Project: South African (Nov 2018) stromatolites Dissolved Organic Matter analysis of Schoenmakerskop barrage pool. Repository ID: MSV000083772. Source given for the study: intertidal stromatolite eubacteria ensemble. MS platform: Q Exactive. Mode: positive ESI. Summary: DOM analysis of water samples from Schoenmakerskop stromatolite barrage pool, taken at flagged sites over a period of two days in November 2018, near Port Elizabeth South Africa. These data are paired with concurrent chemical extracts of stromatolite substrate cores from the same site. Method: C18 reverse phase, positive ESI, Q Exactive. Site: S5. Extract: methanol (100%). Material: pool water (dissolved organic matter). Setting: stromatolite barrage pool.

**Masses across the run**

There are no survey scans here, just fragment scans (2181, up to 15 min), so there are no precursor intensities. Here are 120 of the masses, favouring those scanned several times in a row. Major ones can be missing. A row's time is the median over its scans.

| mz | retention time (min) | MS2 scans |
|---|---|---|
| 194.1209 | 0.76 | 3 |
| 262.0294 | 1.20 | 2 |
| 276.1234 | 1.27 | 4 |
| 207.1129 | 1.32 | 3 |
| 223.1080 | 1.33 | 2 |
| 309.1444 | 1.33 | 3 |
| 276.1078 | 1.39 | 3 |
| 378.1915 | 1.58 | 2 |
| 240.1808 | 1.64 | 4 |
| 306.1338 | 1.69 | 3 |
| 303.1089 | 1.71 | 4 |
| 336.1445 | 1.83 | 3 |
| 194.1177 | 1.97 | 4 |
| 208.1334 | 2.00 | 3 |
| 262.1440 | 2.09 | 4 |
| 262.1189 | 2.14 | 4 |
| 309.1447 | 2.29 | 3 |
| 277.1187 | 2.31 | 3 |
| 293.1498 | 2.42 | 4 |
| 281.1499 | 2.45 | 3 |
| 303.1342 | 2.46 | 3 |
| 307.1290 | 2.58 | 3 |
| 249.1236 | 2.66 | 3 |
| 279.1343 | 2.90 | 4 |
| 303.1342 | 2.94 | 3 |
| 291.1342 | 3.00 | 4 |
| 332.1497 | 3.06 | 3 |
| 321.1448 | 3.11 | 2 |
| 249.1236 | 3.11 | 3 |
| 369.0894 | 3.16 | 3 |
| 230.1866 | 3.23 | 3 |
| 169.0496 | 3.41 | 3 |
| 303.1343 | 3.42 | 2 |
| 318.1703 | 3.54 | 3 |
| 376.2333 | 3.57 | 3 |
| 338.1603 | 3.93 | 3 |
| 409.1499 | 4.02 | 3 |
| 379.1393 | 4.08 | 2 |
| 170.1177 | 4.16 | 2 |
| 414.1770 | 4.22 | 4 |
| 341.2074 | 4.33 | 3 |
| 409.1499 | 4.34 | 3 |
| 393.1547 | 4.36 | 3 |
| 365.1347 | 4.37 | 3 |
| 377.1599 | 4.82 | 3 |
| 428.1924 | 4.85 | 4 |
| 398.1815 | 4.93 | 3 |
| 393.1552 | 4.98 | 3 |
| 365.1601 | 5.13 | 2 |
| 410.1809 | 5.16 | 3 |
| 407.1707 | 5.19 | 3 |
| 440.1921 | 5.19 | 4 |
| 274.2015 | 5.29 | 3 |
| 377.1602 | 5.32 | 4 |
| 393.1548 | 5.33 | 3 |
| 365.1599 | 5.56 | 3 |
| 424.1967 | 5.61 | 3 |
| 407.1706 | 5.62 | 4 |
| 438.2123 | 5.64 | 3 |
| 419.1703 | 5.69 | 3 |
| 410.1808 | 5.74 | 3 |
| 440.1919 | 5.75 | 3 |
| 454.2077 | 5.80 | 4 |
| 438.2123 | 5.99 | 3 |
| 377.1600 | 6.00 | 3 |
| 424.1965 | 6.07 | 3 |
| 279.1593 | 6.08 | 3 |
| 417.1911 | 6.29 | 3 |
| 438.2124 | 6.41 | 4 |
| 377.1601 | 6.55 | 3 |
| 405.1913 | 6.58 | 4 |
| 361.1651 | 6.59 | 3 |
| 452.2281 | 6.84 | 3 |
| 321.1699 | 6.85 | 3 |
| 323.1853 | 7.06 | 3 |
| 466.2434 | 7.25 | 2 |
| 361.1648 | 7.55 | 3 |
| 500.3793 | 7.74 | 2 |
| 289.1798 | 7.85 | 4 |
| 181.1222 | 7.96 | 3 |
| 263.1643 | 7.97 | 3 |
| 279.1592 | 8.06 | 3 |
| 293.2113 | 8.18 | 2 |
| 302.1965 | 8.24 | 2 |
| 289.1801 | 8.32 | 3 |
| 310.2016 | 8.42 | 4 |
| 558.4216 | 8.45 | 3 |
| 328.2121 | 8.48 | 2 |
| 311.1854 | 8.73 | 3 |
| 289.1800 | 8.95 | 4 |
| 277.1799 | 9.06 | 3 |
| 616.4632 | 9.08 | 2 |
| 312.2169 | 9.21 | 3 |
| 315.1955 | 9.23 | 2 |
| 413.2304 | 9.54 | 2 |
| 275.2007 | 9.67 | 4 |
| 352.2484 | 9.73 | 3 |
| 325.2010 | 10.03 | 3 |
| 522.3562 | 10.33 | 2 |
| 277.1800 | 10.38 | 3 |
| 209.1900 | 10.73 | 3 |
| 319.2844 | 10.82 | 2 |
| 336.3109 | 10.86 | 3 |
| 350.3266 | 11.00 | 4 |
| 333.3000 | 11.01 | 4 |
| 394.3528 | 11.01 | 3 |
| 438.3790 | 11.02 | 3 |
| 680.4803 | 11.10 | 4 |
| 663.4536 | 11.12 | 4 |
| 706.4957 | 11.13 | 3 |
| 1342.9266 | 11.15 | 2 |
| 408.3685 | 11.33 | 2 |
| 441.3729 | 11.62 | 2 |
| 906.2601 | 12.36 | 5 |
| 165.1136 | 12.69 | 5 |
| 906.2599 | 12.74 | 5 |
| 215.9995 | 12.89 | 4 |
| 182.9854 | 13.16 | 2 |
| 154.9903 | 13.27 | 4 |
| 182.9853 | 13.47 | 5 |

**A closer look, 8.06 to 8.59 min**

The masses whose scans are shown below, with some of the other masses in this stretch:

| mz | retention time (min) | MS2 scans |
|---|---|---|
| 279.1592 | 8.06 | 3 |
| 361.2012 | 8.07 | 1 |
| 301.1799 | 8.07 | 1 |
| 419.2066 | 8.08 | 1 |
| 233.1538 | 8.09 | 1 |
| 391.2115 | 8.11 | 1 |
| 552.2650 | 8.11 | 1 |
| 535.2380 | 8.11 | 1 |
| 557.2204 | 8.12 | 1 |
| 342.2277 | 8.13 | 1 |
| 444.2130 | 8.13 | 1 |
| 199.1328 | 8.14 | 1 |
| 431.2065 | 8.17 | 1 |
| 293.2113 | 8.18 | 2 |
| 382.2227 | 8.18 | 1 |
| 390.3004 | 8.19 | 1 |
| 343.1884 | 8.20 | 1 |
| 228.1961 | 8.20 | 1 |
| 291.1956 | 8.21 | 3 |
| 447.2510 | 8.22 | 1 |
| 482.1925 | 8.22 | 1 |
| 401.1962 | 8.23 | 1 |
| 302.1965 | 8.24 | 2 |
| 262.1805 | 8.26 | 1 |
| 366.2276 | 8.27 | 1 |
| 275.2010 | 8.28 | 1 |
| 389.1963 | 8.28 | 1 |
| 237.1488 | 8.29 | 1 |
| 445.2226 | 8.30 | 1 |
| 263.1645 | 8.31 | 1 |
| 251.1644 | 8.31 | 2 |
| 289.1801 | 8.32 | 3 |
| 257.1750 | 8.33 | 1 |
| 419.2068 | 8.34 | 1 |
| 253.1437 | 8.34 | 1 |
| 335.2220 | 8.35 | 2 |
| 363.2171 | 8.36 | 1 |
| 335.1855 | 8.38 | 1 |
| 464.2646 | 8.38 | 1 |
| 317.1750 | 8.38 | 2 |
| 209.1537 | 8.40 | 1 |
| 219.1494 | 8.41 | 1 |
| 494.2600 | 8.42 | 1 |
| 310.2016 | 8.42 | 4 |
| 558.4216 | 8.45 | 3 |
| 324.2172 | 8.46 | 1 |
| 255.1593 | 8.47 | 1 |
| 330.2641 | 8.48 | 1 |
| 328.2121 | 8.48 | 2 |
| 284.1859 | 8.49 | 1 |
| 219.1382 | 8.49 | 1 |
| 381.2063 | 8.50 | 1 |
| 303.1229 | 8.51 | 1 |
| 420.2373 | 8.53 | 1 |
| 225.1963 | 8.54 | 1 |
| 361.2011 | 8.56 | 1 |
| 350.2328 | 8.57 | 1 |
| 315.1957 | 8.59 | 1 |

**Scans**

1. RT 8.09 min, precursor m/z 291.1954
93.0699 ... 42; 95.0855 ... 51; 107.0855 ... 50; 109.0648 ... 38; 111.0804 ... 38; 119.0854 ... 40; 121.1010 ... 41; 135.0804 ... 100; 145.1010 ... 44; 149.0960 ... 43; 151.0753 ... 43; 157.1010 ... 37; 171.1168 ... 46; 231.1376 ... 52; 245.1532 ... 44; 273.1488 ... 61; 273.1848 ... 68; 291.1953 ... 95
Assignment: Ion C18H27O3+, likely [M+H]+ of C18H26O3; structure open.
Structure candidates for C18H26O3 [M+H]+, most likely first:
15,16-bisnor-13-oxo-8(17),11Elabdadien-19-oic acid, C=C1CCC2C(C)(C(=O)O)CCCC2(C)C1C=CC(C)=O 0.09
CC(=O)C=CC=C(C)C=CC12OC1(C)CC(O)CC2(C)C (in silico) 0.04
something else 0.87
Peak formulas, by exact mass:
m/z 93.0699 C7H9+ loss of C11H18O3
m/z 95.0855 C7H11+ loss of C11H16O3
m/z 107.0855 C8H11+ loss of C10H16O3
m/z 109.0648 C7H9O+ loss of C11H18O2
m/z 111.0804 C7H11O+ loss of C11H16O2
m/z 119.0854 C9H11+ loss of C9H16O3
m/z 145.1010 C11H13+ loss of C7H14O3
m/z 149.0960 C10H13O+ loss of C8H14O2
m/z 151.0753 C9H11O2+ loss of C9H16O
m/z 157.1010 C12H13+ loss of C6H14O3
m/z 171.1168 C13H15+ loss of C5H12O3
m/z 231.1376 C15H19O2+ loss of C3H8O
m/z 245.1532 C16H21O2+ loss of C2H6O
m/z 273.1848 C18H25O2+ loss of H2O
m/z 291.1953 precursor

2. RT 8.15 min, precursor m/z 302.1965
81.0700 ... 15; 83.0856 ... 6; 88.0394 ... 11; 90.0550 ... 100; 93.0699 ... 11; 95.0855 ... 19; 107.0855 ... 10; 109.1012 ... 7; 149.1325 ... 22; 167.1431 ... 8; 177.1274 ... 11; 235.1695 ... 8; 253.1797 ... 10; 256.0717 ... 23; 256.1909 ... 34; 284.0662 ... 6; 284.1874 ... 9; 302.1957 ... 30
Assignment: Ion C15H28NO5+, likely [M+H]+ of C15H27NO5; structure open.
Peak formulas, by exact mass:
m/z 81.0700 C6H9+
m/z 83.0856 C6H11+
m/z 88.0394 C3H6NO2+
m/z 90.0550 C3H8NO2+
m/z 93.0699 C7H9+
m/z 95.0855 C7H11+
m/z 107.0855 C8H11+ loss of C7H17NO5
m/z 109.1012 C8H13+ loss of C7H15NO5
m/z 149.1325 C11H17+ loss of C4H11NO5
m/z 167.1431 C11H19O+ loss of C4H9NO4
m/z 177.1274 C12H17O+
m/z 256.1909 C14H26NO3+ loss of CH2O2
m/z 302.1957 precursor

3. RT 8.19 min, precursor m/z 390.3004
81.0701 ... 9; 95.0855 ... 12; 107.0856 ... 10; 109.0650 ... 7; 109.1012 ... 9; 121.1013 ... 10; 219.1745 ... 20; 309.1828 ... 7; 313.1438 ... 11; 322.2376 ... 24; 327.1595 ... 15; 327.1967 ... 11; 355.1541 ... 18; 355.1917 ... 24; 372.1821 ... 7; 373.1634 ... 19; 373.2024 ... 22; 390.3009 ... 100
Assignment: Best ion formula, uncertain: C24H40NO3+.
Peak formulas, by exact mass:
m/z 81.0701 C6H9+
m/z 95.0855 C7H11+
m/z 107.0856 C8H11+
m/z 109.0650 C7H9O+
m/z 109.1012 C8H13+
m/z 219.1745 C15H23O+ loss of C9H17NO2
m/z 322.2376 C19H32NO3+ loss of C5H8
m/z 390.3009 precursor

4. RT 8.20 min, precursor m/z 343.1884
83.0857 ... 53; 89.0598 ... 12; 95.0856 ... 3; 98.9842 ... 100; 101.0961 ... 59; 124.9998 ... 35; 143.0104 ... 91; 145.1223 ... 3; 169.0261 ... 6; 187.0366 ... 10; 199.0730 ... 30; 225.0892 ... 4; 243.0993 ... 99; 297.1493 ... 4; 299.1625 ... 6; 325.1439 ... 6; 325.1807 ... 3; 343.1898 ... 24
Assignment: Tentatively bis(2-butoxyethyl) 2-hydroxyethyl phosphate, CCCCOCCOP(=O)(OCCO)OCCOCCCC (C14H31O7P, [M+H]+). Likely class: Organic phosphoric acids and derivatives.
Structure candidates for C14H31O7P [M+H]+, most likely first:
bis(2-butoxyethyl) 2-hydroxyethyl phosphate, CCCCOCCOP(=O)(OCCO)OCCOCCCC 0.63
CCCCOCCOCCOP(=O)(O)OCCOCCCC (in silico) 0.05
something else 0.32
Peak formulas, by exact mass:
m/z 83.0857 C6H11+
m/z 89.0598 C4H9O2+
m/z 98.9842 H4O4P+
m/z 101.0961 C6H13O+
m/z 124.9998 C2H6O4P+
m/z 143.0104 C2H8O5P+
m/z 169.0261 C4H10O5P+ loss of C10H22O2
m/z 187.0366 C4H12O6P+ loss of C10H20O
m/z 199.0730 C6H16O5P+ loss of C8H16O2
m/z 243.0993 C8H20O6P+ loss of C6H12O
m/z 299.1625 C12H28O6P+ loss of C2H4O
m/z 343.1898 precursor

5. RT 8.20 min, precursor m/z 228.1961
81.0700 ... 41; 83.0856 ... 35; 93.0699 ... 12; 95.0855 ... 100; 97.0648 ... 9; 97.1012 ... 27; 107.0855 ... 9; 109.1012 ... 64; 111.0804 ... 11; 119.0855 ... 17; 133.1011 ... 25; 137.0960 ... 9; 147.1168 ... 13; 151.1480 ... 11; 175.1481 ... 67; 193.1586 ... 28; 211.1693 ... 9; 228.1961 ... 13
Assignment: The ion is C13H26NO2+. Likely class: Fatty Acyls.
Peak formulas, by exact mass:
m/z 81.0700 C6H9+ loss of C7H17NO2
m/z 83.0856 C6H11+ loss of C7H15NO2
m/z 93.0699 C7H9+
m/z 95.0855 C7H11+ loss of C6H15NO2
m/z 97.0648 C6H9O+ loss of C7H17NO
m/z 97.1012 C7H13+ loss of C6H13NO2
m/z 107.0855 C8H11+
m/z 109.1012 C8H13+ loss of C5H13NO2
m/z 111.0804 C7H11O+ loss of C6H15NO
m/z 119.0855 C9H11+
m/z 147.1168 C11H15+
m/z 151.1480 C11H19+ loss of C2H7NO2
m/z 175.1481 C13H19+ loss of 2 H2O + NH3
m/z 193.1586 C13H21O+ loss of H2O + NH3
m/z 211.1693 C13H23O2+ loss of NH3
m/z 228.1961 precursor

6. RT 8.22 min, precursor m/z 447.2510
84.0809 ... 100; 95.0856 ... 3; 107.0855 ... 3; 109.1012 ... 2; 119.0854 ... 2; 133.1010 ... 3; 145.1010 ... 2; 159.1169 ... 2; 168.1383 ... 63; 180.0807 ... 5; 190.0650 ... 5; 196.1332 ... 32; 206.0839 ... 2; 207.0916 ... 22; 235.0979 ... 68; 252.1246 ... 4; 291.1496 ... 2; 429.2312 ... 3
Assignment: Likely CCCCC(=O)NC1(C(=O)NCc2ccc(-c3ccccc3-c3nn[nH]n3)cc2)CCCC1 (C25H30N6O2, [M+H]+).
Structure candidates for C25H30N6O2 [M+H]+, most likely first:
CCCCC(=O)NC1(C(=O)NCc2ccc(-c3ccccc3-c3nn[nH]n3)cc2)CCCC1 0.72
something else 0.28
Peak formulas, by exact mass:
m/z 84.0809 C5H10N+
m/z 168.1383 C10H18NO+ (piece *C1(NC(=O)CCCC)CCCC1)
m/z 180.0807 C13H10N+
m/z 190.0650 C14H8N+
m/z 196.1332 C11H18NO2+ (piece *C(=O)C1(NC(=O)CCCC)CCCC1)
m/z 207.0916 C14H11N2+
m/z 235.0979 C14H11N4+ (piece *Cc1ccc(-c2ccccc2-c2nn[nH]n2)cc1)
m/z 252.1246 C14H14N5+ (piece *NCc1ccc(-c2ccccc2-c2nn[nH]n2)cc1)

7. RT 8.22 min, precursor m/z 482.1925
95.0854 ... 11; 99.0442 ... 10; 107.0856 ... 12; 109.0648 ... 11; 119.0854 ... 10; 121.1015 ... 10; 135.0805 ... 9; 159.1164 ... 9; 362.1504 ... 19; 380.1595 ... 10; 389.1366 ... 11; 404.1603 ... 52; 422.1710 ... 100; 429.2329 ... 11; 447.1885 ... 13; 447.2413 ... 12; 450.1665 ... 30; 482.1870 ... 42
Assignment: Ion C25H28N3O7+, likely [M+H]+ of C25H27N3O7; structure open.
Peak formulas, by exact mass:
m/z 95.0854 C7H11+
m/z 99.0442 C5H7O2+
m/z 107.0856 C8H11+
m/z 109.0648 C7H9O+
m/z 119.0854 C9H11+
m/z 159.1164 C12H15+
m/z 362.1504 C21H20N3O3+ loss of C4H8O4
m/z 380.1595 C21H22N3O4+ loss of C4H6O3
m/z 389.1366 C22H19N3O4+•
m/z 404.1603 C23H22N3O4+ loss of C2H6O3
m/z 422.1710 C23H24N3O5+ loss of C2H4O2
m/z 450.1665 C24H24N3O6+ loss of CH4O
m/z 482.1870 precursor

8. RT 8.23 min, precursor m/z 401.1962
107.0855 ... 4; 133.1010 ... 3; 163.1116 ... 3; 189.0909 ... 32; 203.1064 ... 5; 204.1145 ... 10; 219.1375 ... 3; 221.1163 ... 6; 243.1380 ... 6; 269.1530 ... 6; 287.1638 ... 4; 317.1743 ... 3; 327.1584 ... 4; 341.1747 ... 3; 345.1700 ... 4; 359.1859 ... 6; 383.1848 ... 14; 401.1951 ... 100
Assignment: The ion is C23H29O6+.
Peak formulas, by exact mass:
m/z 107.0855 C8H11+
m/z 163.1116 C11H15O+
m/z 189.0909 C12H13O2+
m/z 203.1064 C13H15O2+ loss of C10H14O4
m/z 204.1145 C13H16O2+•
m/z 219.1375 C14H19O2+ loss of C9H10O4
m/z 221.1163 C13H17O3+ loss of C10H12O3
m/z 243.1380 C16H19O2+ loss of C7H10O4
m/z 269.1530 C18H21O2+ loss of C5H8O4
m/z 287.1638 C18H23O3+ loss of C5H6O3
m/z 317.1743 C19H25O4+ loss of C4H4O2
m/z 327.1584 C20H23O4+ loss of C3H6O2
m/z 341.1747 C21H25O4+ loss of C2H4O2
m/z 345.1700 C20H25O5+ loss of C3H4O
m/z 359.1859 C21H27O5+ loss of C2H2O
m/z 383.1848 C23H27O5+ loss of H2O
m/z 401.1951 precursor

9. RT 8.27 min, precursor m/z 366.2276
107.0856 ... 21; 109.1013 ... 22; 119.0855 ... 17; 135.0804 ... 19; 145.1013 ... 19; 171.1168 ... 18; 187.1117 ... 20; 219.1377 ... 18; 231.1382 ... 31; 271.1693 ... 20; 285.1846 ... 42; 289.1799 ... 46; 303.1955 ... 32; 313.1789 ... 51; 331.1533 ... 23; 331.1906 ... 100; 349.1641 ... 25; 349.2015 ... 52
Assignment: Ion C20H32NO5+, likely [M+NH4]+ of C20H28O5; structure open.
Peak formulas, by exact mass:
m/z 107.0856 C8H11+
m/z 109.1013 C8H13+
m/z 119.0855 C9H11+
m/z 145.1013 C11H13+
m/z 171.1168 C13H15+ loss of C7H17NO5
m/z 187.1117 C13H15O+ loss of C7H17NO4
m/z 219.1377 C14H19O2+ loss of C6H13NO3
m/z 231.1382 C15H19O2+ loss of C5H13NO3
m/z 271.1693 C18H23O2+
m/z 285.1846 C19H25O2+
m/z 289.1799 C18H25O3+ loss of C2H7NO2
m/z 303.1955 C19H27O3+ loss of CH5NO2
m/z 313.1789 C20H25O3+ loss of 2 H2O + NH3
m/z 331.1906 C20H27O4+ loss of H2O + NH3
m/z 349.2015 C20H29O5+ loss of NH3

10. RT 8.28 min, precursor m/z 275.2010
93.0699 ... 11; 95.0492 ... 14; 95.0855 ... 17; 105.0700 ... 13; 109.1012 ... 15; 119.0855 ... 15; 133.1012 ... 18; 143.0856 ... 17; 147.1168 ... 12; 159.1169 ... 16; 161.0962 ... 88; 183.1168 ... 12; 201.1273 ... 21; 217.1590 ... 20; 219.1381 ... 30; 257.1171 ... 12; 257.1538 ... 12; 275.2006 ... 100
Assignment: The ion is C18H27O2+.
Peak formulas, by exact mass:
m/z 93.0699 C7H9+ loss of C11H18O2
m/z 95.0492 C6H7O+ loss of C12H20O
m/z 95.0855 C7H11+ loss of C11H16O2
m/z 105.0700 C8H9+ loss of C10H18O2
m/z 109.1012 C8H13+ loss of C10H14O2
m/z 119.0855 C9H11+ loss of C9H16O2
m/z 143.0856 C11H11+ loss of C7H16O2
m/z 147.1168 C11H15+ loss of C7H12O2
m/z 159.1169 C12H15+ loss of C6H12O2
m/z 161.0962 C11H13O+ loss of C7H14O
m/z 201.1273 C14H17O+ loss of C4H10O
m/z 217.1590 C15H21O+ loss of C3H6O
m/z 219.1381 C14H19O2+ loss of C4H8
m/z 275.2006 precursor

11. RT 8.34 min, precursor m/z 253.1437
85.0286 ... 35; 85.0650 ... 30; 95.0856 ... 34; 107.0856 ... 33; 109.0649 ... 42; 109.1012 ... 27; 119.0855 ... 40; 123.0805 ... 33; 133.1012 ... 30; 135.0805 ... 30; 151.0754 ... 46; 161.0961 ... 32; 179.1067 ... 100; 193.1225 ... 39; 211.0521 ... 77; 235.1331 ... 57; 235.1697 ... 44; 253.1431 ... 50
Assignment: The ion is C14H21O4+.
Peak formulas, by exact mass:
m/z 85.0286 C4H5O2+ loss of C10H16O2
m/z 85.0650 C5H9O+ loss of C9H12O3
m/z 95.0856 C7H11+ loss of C7H10O4
m/z 107.0856 C8H11+ loss of C6H10O4
m/z 109.0649 C7H9O+ loss of C7H12O3
m/z 109.1012 C8H13+ loss of C6H8O4
m/z 119.0855 C9H11+ loss of C5H10O4
m/z 151.0754 C9H11O2+ loss of C5H10O2
m/z 161.0961 C11H13O+ loss of C3H8O3
m/z 179.1067 C11H15O2+ loss of C3H6O2
m/z 193.1225 C12H17O2+ loss of C2H4O2
m/z 235.1331 C14H19O3+ loss of H2O
m/z 253.1431 precursor

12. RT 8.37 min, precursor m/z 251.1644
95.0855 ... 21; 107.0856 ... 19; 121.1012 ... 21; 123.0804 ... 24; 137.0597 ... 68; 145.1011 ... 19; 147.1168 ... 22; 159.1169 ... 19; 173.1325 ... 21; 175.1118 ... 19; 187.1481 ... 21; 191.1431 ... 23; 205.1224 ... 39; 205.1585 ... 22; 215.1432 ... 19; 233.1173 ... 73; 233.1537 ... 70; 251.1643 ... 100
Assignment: Ion C15H23O3+, likely [M+H]+ of C15H22O3; structure open.
Peak formulas, by exact mass:
m/z 95.0855 C7H11+ loss of C8H12O3
m/z 107.0856 C8H11+ loss of C7H12O3
m/z 137.0597 C8H9O2+ loss of C7H14O
m/z 145.1011 C11H13+ loss of C4H10O3
m/z 147.1168 C11H15+ loss of C4H8O3
m/z 159.1169 C12H15+ loss of C3H8O3
m/z 173.1325 C13H17+ loss of C2H6O3
m/z 175.1118 C12H15O+ loss of C3H8O2
m/z 187.1481 C14H19+ loss of CH2O2 + H2O
m/z 191.1431 C13H19O+ loss of C2H4O2
m/z 205.1224 C13H17O2+ loss of C2H6O
m/z 205.1585 C14H21O+ loss of CH2O2
m/z 215.1432 C15H19O+ loss of 2 H2O
m/z 233.1537 C15H21O2+ loss of H2O
m/z 251.1643 precursor

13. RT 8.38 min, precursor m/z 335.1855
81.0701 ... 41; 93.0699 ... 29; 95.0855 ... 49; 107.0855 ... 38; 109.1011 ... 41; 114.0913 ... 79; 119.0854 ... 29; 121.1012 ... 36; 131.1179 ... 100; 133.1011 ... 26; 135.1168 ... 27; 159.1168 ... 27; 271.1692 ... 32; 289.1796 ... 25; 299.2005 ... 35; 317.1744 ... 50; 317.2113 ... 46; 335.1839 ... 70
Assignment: The ion is C19H27O5+.
Peak formulas, by exact mass:
m/z 81.0701 C6H9+
m/z 93.0699 C7H9+
m/z 95.0855 C7H11+
m/z 107.0855 C8H11+
m/z 109.1011 C8H13+
m/z 119.0854 C9H11+
m/z 135.1168 C10H15+
m/z 159.1168 C12H15+ loss of C7H12O5
m/z 271.1692 C18H23O2+ loss of CH2O2 + H2O
m/z 289.1796 C18H25O3+ loss of CH2O2
m/z 317.1744 C19H25O4+ loss of H2O
m/z 335.1839 precursor

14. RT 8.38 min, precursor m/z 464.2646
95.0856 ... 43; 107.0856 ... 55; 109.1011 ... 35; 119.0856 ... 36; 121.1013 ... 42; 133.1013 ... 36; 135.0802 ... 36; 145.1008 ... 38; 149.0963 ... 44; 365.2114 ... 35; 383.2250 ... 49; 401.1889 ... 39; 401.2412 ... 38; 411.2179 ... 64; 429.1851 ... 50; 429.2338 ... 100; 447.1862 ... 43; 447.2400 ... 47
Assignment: The ion is C25H38NO7+.
Peak formulas, by exact mass:
m/z 95.0856 C7H11+
m/z 107.0856 C8H11+
m/z 109.1011 C8H13+
m/z 119.0856 C9H11+
m/z 145.1008 C11H13+
m/z 149.0963 C10H13O+
m/z 365.2114 C24H29O3+
m/z 401.2412 C20H35NO7+•

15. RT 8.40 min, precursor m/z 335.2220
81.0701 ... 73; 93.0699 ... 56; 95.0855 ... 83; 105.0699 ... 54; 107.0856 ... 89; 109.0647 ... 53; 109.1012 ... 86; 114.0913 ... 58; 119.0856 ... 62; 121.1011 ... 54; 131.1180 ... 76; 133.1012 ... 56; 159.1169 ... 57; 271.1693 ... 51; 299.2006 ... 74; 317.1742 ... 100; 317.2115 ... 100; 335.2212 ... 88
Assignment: The ion is C20H31O4+.
Peak formulas, by exact mass:
m/z 81.0701 C6H9+
m/z 93.0699 C7H9+
m/z 95.0855 C7H11+
m/z 105.0699 C8H9+
m/z 107.0856 C8H11+
m/z 109.0647 C7H9O+
m/z 109.1012 C8H13+
m/z 119.0856 C9H11+
m/z 159.1169 C12H15+ loss of C8H16O4
m/z 271.1693 C18H23O2+
m/z 299.2006 C20H27O2+ loss of 2 H2O
m/z 317.2115 C20H29O3+ loss of H2O
m/z 335.2212 precursor

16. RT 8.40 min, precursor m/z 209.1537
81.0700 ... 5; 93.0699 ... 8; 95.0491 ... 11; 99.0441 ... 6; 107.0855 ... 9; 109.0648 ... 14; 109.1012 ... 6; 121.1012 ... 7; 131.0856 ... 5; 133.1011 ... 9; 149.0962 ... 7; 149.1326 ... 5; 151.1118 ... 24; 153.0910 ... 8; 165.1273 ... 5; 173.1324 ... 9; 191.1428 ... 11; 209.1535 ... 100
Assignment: The ion is C13H21O2+.
Peak formulas, by exact mass:
m/z 81.0700 C6H9+ loss of C7H12O2
m/z 93.0699 C7H9+ loss of C6H12O2
m/z 95.0491 C6H7O+ loss of C7H14O
m/z 99.0441 C5H7O2+ loss of C8H14
m/z 107.0855 C8H11+ loss of C5H10O2
m/z 109.0648 C7H9O+ loss of C6H12O
m/z 109.1012 C8H13+ loss of C5H8O2
m/z 131.0856 C10H11+
m/z 149.0962 C10H13O+ loss of C3H8O
m/z 149.1326 C11H17+ loss of C2H4O2
m/z 151.1118 C10H15O+ loss of C3H6O
m/z 153.0910 C9H13O2+ loss of C4H8
m/z 165.1273 C11H17O+ loss of C2H4O
m/z 173.1324 C13H17+ loss of 2 H2O
m/z 191.1428 C13H19O+ loss of H2O
m/z 209.1535 precursor

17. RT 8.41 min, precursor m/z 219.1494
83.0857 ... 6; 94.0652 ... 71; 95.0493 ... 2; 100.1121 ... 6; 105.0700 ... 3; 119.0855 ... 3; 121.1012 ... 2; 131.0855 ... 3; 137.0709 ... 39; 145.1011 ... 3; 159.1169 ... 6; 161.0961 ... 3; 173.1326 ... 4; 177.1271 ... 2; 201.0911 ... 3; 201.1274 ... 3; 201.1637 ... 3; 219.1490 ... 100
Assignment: Likely 1-cyclohexyl-3-phenylurea, O=C(Nc1ccccc1)NC1CCCCC1 (C13H18N2O, [M+H]+). Likely class: Benzene and substituted derivatives.
Structure candidates for C13H18N2O [M+H]+, most likely first:
1-cyclohexyl-3-phenylurea, O=C(Nc1ccccc1)NC1CCCCC1 0.77
something else 0.23
Peak formulas, by exact mass:
m/z 83.0857 C6H11+ loss of C7H8N2O
m/z 94.0652 C6H8N+ loss of C7H11NO
m/z 100.1121 C6H14N+ loss of C7H5NO
m/z 131.0855 C10H11+ loss of C3H8N2O
m/z 137.0709 C7H9N2O+ loss of C6H10
m/z 145.1011 C11H13+ loss of C2H6N2O
m/z 159.1169 C12H15+ loss of CH4N2O
m/z 219.1490 precursor

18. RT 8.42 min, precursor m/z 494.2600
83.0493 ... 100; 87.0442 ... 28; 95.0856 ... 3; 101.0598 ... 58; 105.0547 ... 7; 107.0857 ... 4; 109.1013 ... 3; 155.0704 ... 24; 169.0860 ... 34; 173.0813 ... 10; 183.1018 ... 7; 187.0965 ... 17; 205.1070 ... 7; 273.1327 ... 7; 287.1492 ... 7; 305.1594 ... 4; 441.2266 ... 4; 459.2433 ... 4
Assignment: Ion C22H40NO11+, likely [M+NH4]+ of C22H36O11; structure open. Likely class: Carboxylic acids and derivatives.
Peak formulas, by exact mass:
m/z 83.0493 C5H7O+
m/z 87.0442 C4H7O2+
m/z 101.0598 C5H9O2+
m/z 105.0547 C4H9O3+
m/z 155.0704 C8H11O3+
m/z 169.0860 C9H13O3+
m/z 173.0813 C8H13O4+
m/z 183.1018 C10H15O3+
m/z 187.0965 C9H15O4+
m/z 205.1070 C9H17O5+
m/z 273.1327 C13H21O6+
m/z 287.1492 C14H23O6+

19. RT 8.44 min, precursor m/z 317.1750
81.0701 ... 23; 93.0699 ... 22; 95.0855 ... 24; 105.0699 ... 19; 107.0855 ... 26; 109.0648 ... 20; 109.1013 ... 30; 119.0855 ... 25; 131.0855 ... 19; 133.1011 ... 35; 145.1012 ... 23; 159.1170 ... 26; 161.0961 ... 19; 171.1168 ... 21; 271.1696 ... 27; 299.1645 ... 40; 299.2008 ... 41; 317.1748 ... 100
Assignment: The ion is C19H25O4+.
Peak formulas, by exact mass:
m/z 81.0701 C6H9+
m/z 93.0699 C7H9+
m/z 95.0855 C7H11+
m/z 105.0699 C8H9+
m/z 107.0855 C8H11+
m/z 109.0648 C7H9O+
m/z 109.1013 C8H13+
m/z 119.0855 C9H11+ loss of C10H14O4
m/z 131.0855 C10H11+ loss of C9H14O4
m/z 145.1012 C11H13+ loss of C8H12O4
m/z 159.1170 C12H15+ loss of C7H10O4
m/z 161.0961 C11H13O+ loss of C8H12O3
m/z 171.1168 C13H15+ loss of C6H10O4
m/z 271.1696 C18H23O2+ loss of CH2O2
m/z 299.1645 C19H23O3+ loss of H2O
m/z 317.1748 precursor

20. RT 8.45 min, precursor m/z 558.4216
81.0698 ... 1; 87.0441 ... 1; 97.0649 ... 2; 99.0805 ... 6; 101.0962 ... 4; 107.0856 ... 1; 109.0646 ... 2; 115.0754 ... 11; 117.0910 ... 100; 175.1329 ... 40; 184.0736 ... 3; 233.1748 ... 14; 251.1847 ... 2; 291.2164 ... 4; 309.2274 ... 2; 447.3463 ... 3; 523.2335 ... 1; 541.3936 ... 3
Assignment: Tentatively PPG (9), CC(O)COC(C)COC(C)COC(C)COC(C)COC(C)COC(C)COC(C)COC(C)CO (C27H56O10, [M+NH4]+). Likely class: Organooxygen compounds.
Structure candidates for C27H56O10 [M+NH4]+, most likely first:
PPG (9), CC(O)COC(C)COC(C)COC(C)COC(C)COC(C)COC(C)COC(C)COC(C)CO 0.67
something else 0.33
Peak formulas, by exact mass:
m/z 99.0805 C6H11O+
m/z 101.0962 C6H13O+
m/z 115.0754 C6H11O2+
m/z 117.0910 C6H13O2+
m/z 175.1329 C9H19O3+
m/z 233.1748 C12H25O4+
m/z 291.2164 C15H31O5+

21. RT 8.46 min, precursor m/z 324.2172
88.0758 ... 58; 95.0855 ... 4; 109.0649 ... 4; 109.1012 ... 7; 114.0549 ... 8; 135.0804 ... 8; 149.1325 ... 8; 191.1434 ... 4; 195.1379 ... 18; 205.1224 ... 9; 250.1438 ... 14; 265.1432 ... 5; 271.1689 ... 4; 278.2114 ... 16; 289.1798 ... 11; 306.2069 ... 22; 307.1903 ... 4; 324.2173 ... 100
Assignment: The ion is C18H30NO4+.
Peak formulas, by exact mass:
m/z 88.0758 C4H10NO+
m/z 95.0855 C7H11+
m/z 109.0649 C7H9O+
m/z 109.1012 C8H13+
m/z 114.0549 C5H8NO2+
m/z 149.1325 C11H17+ loss of C7H13NO4
m/z 191.1434 C13H19O+ loss of C5H11NO3
m/z 195.1379 C12H19O2+ loss of C6H11NO2
m/z 205.1224 C13H17O2+ loss of C5H13NO2
m/z 250.1438 C14H20NO3+ loss of C4H10O
m/z 265.1432 C15H21O4+ loss of C3H9N
m/z 271.1689 C18H23O2+ loss of 2 H2O + NH3
m/z 278.2114 C17H28NO2+ loss of CH2O2
m/z 289.1798 C18H25O3+ loss of H2O + NH3
m/z 306.2069 C18H28NO3+ loss of H2O
m/z 307.1903 C18H27O4+ loss of NH3
m/z 324.2173 precursor

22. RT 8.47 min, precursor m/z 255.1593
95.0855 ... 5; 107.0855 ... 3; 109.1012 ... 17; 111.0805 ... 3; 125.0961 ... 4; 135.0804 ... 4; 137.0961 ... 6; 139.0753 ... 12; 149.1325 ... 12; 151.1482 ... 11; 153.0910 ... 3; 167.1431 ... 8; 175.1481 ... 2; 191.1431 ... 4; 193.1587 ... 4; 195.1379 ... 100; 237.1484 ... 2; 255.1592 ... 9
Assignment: The ion is C14H23O4+.
Peak formulas, by exact mass:
m/z 95.0855 C7H11+ loss of C7H12O4
m/z 109.1012 C8H13+ loss of C6H10O4
m/z 125.0961 C8H13O+ loss of C6H10O3
m/z 137.0961 C9H13O+ loss of C5H10O3
m/z 139.0753 C8H11O2+ loss of C6H12O2
m/z 149.1325 C11H17+ loss of C3H6O4
m/z 151.1482 C11H19+ loss of C3H4O4
m/z 167.1431 C11H19O+ loss of C3H4O3
m/z 191.1431 C13H19O+ loss of CH2O2 + H2O
m/z 193.1587 C13H21O+ loss of CH2O3
m/z 195.1379 C12H19O2+ loss of C2H4O2
m/z 255.1592 precursor

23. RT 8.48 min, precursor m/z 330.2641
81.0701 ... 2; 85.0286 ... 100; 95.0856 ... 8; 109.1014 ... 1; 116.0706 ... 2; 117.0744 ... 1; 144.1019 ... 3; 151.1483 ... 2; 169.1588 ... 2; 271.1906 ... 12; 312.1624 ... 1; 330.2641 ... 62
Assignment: acylcarnitine; CAR 11:0; C18H35NO4; [M+H]+. The spectrum gives chain length, not branching or attachment site.
Peak formulas, by exact mass:
m/z 85.0286 C4H5O2+
m/z 95.0856 C7H11+
m/z 271.1906 C15H27O4+ loss of C3H9N
m/z 330.2641 precursor

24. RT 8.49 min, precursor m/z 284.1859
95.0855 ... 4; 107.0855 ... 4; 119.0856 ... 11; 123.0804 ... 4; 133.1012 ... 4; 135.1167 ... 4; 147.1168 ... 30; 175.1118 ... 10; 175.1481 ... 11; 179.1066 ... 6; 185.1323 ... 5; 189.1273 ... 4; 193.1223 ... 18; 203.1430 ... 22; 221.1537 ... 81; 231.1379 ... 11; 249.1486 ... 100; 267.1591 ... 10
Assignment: The ion is C15H26NO4+.
Peak formulas, by exact mass:
m/z 95.0855 C7H11+ loss of C8H15NO4
m/z 119.0856 C9H11+ loss of C6H15NO4
m/z 147.1168 C11H15+ loss of C4H11NO4
m/z 175.1118 C12H15O+
m/z 175.1481 C13H19+ loss of C2H7NO4
m/z 179.1066 C11H15O2+ loss of C4H11NO2
m/z 185.1323 C14H17+
m/z 189.1273 C13H17O+
m/z 193.1223 C12H17O2+ loss of C3H9NO2
m/z 203.1430 C14H19O+
m/z 221.1537 C14H21O2+ loss of CH5NO2
m/z 231.1379 C15H19O2+ loss of 2 H2O + NH3
m/z 249.1486 C15H21O3+ loss of H2O + NH3
m/z 267.1591 C15H23O4+ loss of NH3

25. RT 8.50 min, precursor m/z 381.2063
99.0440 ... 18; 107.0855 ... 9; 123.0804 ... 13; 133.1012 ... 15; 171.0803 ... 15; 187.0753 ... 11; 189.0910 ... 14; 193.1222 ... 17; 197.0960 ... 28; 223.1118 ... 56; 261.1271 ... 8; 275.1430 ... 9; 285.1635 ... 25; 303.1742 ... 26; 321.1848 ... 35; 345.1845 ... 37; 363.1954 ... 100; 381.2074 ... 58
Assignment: The ion is C24H29O4+.
Peak formulas, by exact mass:
m/z 99.0440 C5H7O2+
m/z 107.0855 C8H11+
m/z 171.0803 C12H11O+
m/z 187.0753 C12H11O2+ loss of C12H18O2
m/z 189.0910 C12H13O2+ loss of C12H16O2
m/z 193.1222 C12H17O2+ loss of C12H12O2
m/z 197.0960 C14H13O+ loss of C10H16O3
m/z 223.1118 C16H15O+ loss of C8H14O3
m/z 261.1271 C19H17O+ loss of C5H12O3
m/z 275.1430 C20H19O+ loss of C4H10O3
m/z 285.1635 C22H21+
m/z 303.1742 C22H23O+ loss of C2H6O3
m/z 321.1848 C22H25O2+ loss of C2H4O2
m/z 345.1845 C24H25O2+ loss of 2 H2O
m/z 363.1954 C24H27O3+ loss of H2O
m/z 381.2074 precursor

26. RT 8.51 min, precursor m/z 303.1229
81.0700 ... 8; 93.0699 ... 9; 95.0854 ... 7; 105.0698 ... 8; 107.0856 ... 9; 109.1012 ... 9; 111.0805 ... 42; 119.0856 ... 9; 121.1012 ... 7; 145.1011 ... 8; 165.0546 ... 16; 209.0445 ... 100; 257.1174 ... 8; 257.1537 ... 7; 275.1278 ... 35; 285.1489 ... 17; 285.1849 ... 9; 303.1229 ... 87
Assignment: The ion is C17H19O5+.
Peak formulas, by exact mass:
m/z 81.0700 C6H9+
m/z 93.0699 C7H9+
m/z 95.0854 C7H11+
m/z 105.0698 C8H9+ loss of C9H10O5
m/z 107.0856 C8H11+ loss of C9H8O5
m/z 109.1012 C8H13+ loss of C9H6O5
m/z 111.0805 C7H11O+ loss of C10H8O4
m/z 119.0856 C9H11+ loss of C8H8O5
m/z 145.1011 C11H13+ loss of C6H6O5
m/z 165.0546 C9H9O3+ loss of C8H10O2
m/z 209.0445 C10H9O5+ loss of C7H10
m/z 257.1174 C16H17O3+ loss of CH2O2
m/z 275.1278 C16H19O4+ loss of CO
m/z 303.1229 precursor

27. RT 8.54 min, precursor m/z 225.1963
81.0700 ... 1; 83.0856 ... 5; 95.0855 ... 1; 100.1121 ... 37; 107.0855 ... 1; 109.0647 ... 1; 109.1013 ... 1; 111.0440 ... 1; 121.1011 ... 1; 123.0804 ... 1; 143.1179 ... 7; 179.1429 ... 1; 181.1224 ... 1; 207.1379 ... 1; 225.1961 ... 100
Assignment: Dicyclohexylurea, O=C(NC1CCCCC1)NC1CCCCC1; C13H24N2O, [M+H]+. No standard was run. Likely class: Organic carbonic acids and derivatives.
Structure candidates for C13H24N2O [M+H]+, most likely first:
Dicyclohexylurea, O=C(NC1CCCCC1)NC1CCCCC1 0.96
something else 0.04
Peak formulas, by exact mass:
m/z 83.0856 C6H11+ (piece *C1CCCCC1)
m/z 100.1121 C6H14N+ (piece *NC1CCCCC1)
m/z 143.1179 C7H15N2O+ (piece *NC(=O)NC1CCCCC1)
m/z 179.1429 C12H19O+ loss of CH6N2
m/z 225.1961 precursor

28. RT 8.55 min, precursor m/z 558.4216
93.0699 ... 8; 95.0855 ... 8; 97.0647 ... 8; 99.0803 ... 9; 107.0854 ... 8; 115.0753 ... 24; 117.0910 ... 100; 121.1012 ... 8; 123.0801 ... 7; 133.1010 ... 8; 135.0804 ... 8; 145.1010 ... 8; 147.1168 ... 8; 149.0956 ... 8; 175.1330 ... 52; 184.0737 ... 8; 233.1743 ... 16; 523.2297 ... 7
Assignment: Likely PPG (9), CC(O)COC(C)COC(C)COC(C)COC(C)COC(C)COC(C)COC(C)COC(C)CO (C27H56O10, [M+NH4]+).
Structure candidates for C27H56O10 [M+NH4]+, most likely first:
PPG (9), CC(O)COC(C)COC(C)COC(C)COC(C)COC(C)COC(C)COC(C)COC(C)CO 0.78
something else 0.22
Peak formulas, by exact mass:
m/z 93.0699 C7H9+
m/z 95.0855 C7H11+
m/z 97.0647 C6H9O+
m/z 99.0803 C6H11O+
m/z 107.0854 C8H11+
m/z 115.0753 C6H11O2+
m/z 117.0910 C6H13O2+
m/z 145.1010 C11H13+
m/z 147.1168 C11H15+
m/z 149.0956 C10H13O+
m/z 175.1330 C9H19O3+
m/z 233.1743 C12H25O4+

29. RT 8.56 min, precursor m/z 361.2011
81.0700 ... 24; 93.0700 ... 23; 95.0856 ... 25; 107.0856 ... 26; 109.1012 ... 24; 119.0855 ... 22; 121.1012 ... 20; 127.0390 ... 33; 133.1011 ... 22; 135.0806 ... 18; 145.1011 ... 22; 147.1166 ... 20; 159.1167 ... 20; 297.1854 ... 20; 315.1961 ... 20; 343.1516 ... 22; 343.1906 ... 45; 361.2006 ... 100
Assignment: The ion is C21H29O5+.
Peak formulas, by exact mass:
m/z 81.0700 C6H9+
m/z 93.0700 C7H9+
m/z 95.0856 C7H11+
m/z 107.0856 C8H11+
m/z 109.1012 C8H13+
m/z 119.0855 C9H11+
m/z 127.0390 C6H7O3+
m/z 145.1011 C11H13+
m/z 147.1166 C11H15+
m/z 159.1167 C12H15+
m/z 297.1854 C20H25O2+ loss of CH2O2 + H2O
m/z 315.1961 C20H27O3+ loss of CH2O2
m/z 343.1906 C21H27O4+ loss of H2O
m/z 361.2006 precursor

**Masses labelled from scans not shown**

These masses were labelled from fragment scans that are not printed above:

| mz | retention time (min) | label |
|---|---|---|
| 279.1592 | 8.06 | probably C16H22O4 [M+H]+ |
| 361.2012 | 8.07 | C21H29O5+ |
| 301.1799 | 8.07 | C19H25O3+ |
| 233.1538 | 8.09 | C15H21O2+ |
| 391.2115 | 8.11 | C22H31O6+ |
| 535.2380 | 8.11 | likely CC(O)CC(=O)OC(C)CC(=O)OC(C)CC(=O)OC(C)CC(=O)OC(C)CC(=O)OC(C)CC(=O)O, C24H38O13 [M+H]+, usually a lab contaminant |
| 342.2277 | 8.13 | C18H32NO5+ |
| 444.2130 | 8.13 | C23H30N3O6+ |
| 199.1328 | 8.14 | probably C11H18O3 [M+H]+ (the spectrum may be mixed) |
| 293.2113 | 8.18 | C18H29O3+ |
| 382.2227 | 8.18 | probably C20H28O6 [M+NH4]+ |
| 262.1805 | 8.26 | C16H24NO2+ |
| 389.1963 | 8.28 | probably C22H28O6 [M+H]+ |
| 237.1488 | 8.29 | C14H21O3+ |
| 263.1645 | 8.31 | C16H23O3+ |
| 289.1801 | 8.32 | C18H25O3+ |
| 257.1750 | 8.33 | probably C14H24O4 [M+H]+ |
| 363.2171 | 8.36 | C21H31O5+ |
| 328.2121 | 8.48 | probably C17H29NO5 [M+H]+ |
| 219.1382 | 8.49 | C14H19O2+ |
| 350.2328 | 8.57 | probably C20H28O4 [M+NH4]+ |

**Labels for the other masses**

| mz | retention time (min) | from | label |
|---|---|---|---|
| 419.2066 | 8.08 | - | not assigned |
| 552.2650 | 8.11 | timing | probably [M+NH4]+ of the molecule that gives 535.2380 (C24H38O13), usually a lab contaminant |
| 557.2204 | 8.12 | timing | probably [M+Na]+ of the molecule that gives 535.2380 (C24H38O13), usually a lab contaminant |
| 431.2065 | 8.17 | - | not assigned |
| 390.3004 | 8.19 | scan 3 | tentatively C24H40NO3+ |
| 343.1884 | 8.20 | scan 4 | tentatively bis(2-butoxyethyl) 2-hydroxyethyl phosphate, C14H31O7P [M+H]+, usually a lab contaminant |
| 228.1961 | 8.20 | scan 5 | C13H26NO2+ |
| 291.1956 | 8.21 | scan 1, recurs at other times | probably C18H26O3 [M+H]+ (perhaps background, or a peak's tail) |
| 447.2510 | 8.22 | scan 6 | likely CCCCC(=O)NC1(C(=O)NCc2ccc(-c3ccccc3-c3nn[nH]n3)cc2)CCCC1, C25H30N6O2 [M+H]+ |
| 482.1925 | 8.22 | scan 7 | probably C25H27N3O7 [M+H]+ |
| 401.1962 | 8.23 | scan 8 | C23H29O6+ |
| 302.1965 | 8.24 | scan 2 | probably C15H27NO5 [M+H]+ |
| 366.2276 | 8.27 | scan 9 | probably C20H28O5 [M+NH4]+ |
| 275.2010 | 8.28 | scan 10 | C18H27O2+ |
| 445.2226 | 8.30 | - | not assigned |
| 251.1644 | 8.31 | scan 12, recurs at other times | probably C15H22O3 [M+H]+ (perhaps background, or a peak's tail) |
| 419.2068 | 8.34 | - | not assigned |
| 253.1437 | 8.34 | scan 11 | C14H21O4+ |
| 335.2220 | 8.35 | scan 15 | C20H31O4+ |
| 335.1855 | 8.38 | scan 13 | C19H27O5+ |
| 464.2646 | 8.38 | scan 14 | C25H38NO7+ |
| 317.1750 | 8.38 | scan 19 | C19H25O4+ |
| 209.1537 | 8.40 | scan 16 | C13H21O2+ |
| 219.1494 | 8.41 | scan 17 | likely 1-cyclohexyl-3-phenylurea, C13H18N2O [M+H]+ |
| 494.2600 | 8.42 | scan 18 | probably C22H36O11 [M+NH4]+ |
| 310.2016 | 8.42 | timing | probably [M+H-H2O]+ of the molecule that gives 328.2121 (C17H29NO5) |
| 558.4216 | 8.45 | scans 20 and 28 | likely PPG (9), C27H56O10 [M+NH4]+, usually a lab contaminant |
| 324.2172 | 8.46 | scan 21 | C18H30NO4+ |
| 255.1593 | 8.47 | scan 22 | C14H23O4+ |
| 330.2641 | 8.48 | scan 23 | CAR 11:0, C18H35NO4 [M+H]+ |
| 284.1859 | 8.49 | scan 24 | C15H26NO4+ |
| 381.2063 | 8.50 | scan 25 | C24H29O4+ |
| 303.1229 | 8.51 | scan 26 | C17H19O5+ |
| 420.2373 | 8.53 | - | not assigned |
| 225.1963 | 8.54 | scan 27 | Dicyclohexylurea, C13H24N2O [M+H]+, usually a lab contaminant |
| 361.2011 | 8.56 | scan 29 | C21H29O5+ |
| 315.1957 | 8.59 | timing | probably [M+H-H2O]+ of the molecule that gives 350.2328 (C20H28O4) |

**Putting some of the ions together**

- At 8.11 min, 3 masses probably come from one molecule, likely CC(O)CC(=O)OC(C)CC(=O)OC(C)CC(=O)OC(C)CC(=O)OC(C)CC(=O)OC(C)CC(=O)O (C24H38O13), usually a lab contaminant: 535.2380 [M+H]+, 557.2204 [M+Na]+ and 552.2650 [M+NH4]+.
- At 8.48 min, 2 masses probably come from one molecule, C17H29NO5: 328.2121 [M+H]+ and 310.2016 [M+H-H2O]+.
- At 8.57 min, 2 masses probably come from one molecule, C20H28O4: 350.2328 [M+NH4]+ and 315.1957 [M+H-H2O]+.